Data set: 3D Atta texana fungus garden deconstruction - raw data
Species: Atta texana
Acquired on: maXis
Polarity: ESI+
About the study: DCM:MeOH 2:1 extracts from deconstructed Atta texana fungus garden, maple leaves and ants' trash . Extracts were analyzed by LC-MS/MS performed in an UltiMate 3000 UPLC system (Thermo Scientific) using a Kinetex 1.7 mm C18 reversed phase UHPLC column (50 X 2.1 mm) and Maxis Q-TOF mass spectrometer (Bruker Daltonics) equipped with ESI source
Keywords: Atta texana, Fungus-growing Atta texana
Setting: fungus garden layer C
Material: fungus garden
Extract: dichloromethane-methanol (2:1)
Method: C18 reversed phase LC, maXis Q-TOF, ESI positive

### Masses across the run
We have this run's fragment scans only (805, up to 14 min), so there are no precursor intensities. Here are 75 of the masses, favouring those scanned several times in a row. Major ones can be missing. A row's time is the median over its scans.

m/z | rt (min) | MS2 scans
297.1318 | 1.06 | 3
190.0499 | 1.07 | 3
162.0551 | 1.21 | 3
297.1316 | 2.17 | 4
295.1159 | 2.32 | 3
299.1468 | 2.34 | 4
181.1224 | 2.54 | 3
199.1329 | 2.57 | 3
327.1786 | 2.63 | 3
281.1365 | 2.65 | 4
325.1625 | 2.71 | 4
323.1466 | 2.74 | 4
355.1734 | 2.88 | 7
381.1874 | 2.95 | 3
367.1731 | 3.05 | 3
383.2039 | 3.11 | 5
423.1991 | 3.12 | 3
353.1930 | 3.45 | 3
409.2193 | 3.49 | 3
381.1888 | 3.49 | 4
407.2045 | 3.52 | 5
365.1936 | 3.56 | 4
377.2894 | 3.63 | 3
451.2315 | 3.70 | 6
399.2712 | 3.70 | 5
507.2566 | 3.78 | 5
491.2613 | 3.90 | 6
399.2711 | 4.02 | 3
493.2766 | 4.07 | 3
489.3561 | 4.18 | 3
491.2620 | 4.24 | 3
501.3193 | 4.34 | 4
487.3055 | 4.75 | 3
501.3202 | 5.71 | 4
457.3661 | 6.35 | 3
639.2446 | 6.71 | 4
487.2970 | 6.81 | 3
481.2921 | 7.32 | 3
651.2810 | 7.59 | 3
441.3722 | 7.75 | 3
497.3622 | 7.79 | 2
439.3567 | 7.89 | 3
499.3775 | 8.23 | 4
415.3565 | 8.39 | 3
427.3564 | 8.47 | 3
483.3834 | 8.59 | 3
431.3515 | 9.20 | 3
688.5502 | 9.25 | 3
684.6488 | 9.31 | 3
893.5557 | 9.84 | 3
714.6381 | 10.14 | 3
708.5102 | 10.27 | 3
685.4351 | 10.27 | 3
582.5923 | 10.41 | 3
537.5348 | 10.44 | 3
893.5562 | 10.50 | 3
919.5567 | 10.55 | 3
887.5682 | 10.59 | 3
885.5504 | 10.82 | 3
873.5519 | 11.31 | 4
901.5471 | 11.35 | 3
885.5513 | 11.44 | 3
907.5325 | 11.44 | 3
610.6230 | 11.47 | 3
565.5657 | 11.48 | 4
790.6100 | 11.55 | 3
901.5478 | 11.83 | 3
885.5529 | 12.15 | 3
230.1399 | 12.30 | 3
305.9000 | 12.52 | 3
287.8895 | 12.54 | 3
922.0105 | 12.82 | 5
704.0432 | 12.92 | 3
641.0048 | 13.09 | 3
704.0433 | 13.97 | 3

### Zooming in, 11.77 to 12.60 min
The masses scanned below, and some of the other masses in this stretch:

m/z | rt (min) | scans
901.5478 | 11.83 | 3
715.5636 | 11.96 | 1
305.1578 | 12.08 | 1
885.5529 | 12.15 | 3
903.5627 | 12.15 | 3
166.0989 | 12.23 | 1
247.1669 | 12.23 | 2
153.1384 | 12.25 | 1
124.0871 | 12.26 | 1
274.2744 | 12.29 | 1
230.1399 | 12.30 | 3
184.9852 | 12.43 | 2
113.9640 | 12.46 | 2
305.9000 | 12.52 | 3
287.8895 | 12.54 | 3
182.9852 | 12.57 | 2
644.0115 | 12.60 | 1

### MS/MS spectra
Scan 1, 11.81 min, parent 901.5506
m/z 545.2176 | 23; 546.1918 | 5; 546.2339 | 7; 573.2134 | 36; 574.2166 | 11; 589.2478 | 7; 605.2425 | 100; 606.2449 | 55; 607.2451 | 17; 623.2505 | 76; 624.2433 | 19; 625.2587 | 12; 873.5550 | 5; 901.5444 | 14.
[M+H]+ of C55H72N4O7; a weak lead is C=Cc1c(C)c2cc3nc(c4c5[nH]c(cc6nc(cc1[nH]2)C(C=O)=C6CC)c(C)c5C(=O)C4(O)C(=O)OC)C(CCC(=O)OCC=C(C)CCCC(C)CCCC(C)CCCC(C)C)C3C or something close to it.
Fragment ions: 901.5444 C55H73N4O7+ (precursor); 873.5550 C54H73N4O6+; 623.2505 C35H35N4O7+; 606.2449 C37H36NO7+; 605.2425 C37H35NO7+•; 573.2134 C34H29N4O5+; 546.1918 C34H28NO6+; 545.2176 C33H29N4O4+

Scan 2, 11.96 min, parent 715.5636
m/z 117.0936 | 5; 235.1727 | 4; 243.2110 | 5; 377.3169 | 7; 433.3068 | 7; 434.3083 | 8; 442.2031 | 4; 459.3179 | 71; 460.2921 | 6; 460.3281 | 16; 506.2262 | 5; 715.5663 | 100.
Tentative composition C46H76NaO4+. This ion alone may not settle the call.

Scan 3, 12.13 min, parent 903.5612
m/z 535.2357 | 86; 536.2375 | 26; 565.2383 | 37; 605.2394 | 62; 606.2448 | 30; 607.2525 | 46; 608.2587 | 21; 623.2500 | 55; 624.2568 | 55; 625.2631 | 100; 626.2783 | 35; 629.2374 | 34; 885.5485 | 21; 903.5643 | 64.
Tentative composition C55H75N4O7+.
Fragment ions: 903.5643 C55H75N4O7+ (precursor); 885.5485 C55H73N4O6+; 625.2631 C35H37N4O7+; 624.2568 C35H36N4O7+•; 623.2500 C35H35N4O7+; 607.2525 C35H35N4O6+; 605.2394 C35H33N4O6+; 535.2357 C32H31N4O4+
Chance of each structure for C55H74N4O7 [M+H]+: C=Cc1c(C)c2cc3nc(c4c5nc(cc6[nH]c(cc1[nH]2)c(C)c6CC)C(C)=C5C(=O)OC4(O)C(=O)OC)C(CCC(=O)OCC=C(C)CCCC(C)CCCC(C)CCCC(C)C)C3C 0.07; CCC1=C(C)C2=NC1=CC1=C(C)C3=C(O)C(O)(C(=O)OC)C(=C4NC(=CC5=NC(=C2)C(C(C)=O)=C5C)C(C)C4CCC(=O)OCC=C(C)CCCC(C)CCCC(C)CCCC(C)C)C3=N1 0.05; other 0.88

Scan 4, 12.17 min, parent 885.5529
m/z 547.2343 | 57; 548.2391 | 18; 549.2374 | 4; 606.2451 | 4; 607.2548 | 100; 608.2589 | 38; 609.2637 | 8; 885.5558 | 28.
Ion C55H73N4O6+, likely [M+H]+ of C55H72N4O6; structure open. Likely class: Tetrapyrroles and derivatives.
Fragment ions: 885.5558 C55H73N4O6+ (precursor); 607.2548 C35H35N4O6+; 547.2343 C33H31N4O4+

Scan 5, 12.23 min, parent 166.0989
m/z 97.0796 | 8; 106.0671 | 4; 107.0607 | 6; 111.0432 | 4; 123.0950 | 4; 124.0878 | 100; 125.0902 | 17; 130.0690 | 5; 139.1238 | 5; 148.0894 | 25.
Neutral losses: H2O to 148.0894, C2H2O to 124.0878. Low-mass fragments fit 107.0607 C6H7N2+.

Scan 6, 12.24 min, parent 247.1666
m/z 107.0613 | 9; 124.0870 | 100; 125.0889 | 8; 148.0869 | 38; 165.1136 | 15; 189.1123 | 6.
Tentative composition C12H19N6+.
Fragment ions: 165.1136 C8H13N4+; 148.0869 C8H10N3+; 124.0870 C6H10N3+

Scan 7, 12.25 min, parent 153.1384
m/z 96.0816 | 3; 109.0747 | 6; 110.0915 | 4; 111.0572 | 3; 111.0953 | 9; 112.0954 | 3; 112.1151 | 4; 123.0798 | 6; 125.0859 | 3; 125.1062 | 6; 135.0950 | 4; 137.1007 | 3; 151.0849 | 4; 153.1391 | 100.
Tentative composition C9H17N2+.

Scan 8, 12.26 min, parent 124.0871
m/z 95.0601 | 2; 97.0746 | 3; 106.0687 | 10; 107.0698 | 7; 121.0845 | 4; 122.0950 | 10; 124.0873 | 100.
Ion formula C6H10N3+; adduct and structure open. A better scan would help confirm this.

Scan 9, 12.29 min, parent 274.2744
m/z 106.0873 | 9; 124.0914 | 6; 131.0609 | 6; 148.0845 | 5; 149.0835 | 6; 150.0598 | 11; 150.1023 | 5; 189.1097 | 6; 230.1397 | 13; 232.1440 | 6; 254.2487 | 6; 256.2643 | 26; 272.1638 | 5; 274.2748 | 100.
Tentative composition C16H36NO2+.

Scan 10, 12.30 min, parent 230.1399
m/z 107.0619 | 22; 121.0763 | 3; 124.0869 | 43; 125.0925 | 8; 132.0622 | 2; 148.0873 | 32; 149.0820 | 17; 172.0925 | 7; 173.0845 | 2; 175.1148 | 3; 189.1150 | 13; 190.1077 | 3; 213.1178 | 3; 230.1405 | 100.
Ion formula C12H16N5+; adduct and structure open. A better scan would help confirm this.
Fragment ions: 230.1405 C12H16N5+ (precursor); 190.1077 C9H12N5+; 149.0820 C7H9N4+; 148.0873 C8H10N3+; 124.0869 C6H10N3+; 121.0763 C7H9N2+

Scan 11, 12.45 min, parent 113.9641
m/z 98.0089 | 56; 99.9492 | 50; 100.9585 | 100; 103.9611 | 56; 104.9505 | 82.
Reads as inorganic or metal-containing ion.

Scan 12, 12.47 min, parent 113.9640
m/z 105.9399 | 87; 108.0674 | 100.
Reads as inorganic or metal-containing ion. A better scan would help confirm this.

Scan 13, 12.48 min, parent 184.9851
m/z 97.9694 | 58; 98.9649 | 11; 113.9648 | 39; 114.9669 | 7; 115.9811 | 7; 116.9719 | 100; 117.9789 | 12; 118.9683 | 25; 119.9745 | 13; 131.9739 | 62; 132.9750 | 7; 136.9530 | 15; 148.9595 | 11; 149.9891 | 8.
Reads as inorganic or metal-containing ion.

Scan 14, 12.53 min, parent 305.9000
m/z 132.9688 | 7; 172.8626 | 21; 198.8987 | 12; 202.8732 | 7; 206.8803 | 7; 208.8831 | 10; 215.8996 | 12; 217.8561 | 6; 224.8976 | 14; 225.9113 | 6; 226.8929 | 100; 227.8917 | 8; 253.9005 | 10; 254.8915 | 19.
Reads as inorganic or metal-containing ion.

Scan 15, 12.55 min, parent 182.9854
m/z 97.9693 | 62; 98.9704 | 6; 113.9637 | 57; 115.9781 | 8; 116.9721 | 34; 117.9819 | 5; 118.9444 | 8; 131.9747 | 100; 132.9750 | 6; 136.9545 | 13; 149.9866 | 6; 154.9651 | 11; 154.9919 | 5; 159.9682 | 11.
Reads as inorganic or metal-containing ion.

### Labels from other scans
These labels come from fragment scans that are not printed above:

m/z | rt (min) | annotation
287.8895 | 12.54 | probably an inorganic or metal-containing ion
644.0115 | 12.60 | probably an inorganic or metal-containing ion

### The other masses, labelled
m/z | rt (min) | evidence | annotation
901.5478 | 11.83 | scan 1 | tentatively C=Cc1c(C)c2cc3nc(c4c5[nH]c(cc6nc(cc1[nH]2)C(C=O)=C6CC)c(C)c5C(=O)C4(O)C(=O)OC)C(CCC(=O)OCC=C(C)CCCC(C)CCCC(C)CCCC(C)C)C3C or an isomer, C55H72N4O7 [M+H]+
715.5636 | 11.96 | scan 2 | tentatively C46H76NaO4+
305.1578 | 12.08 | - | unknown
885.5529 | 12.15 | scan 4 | probably C55H72N4O6 [M+H]+
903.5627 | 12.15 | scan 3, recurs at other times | tentatively C55H75N4O7+ (perhaps background, or a peak's tail)
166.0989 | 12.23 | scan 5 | unknown
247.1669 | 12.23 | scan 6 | tentatively C12H19N6+
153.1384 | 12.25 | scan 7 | tentatively C9H17N2+
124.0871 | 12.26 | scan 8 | probably C6H10N3+
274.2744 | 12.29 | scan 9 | tentatively C16H36NO2+
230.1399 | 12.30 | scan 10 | probably C12H16N5+
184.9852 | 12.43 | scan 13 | probably an inorganic or metal-containing ion
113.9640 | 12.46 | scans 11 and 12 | probably an inorganic or metal-containing ion
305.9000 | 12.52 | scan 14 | probably an inorganic or metal-containing ion
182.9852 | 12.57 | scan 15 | probably an inorganic or metal-containing ion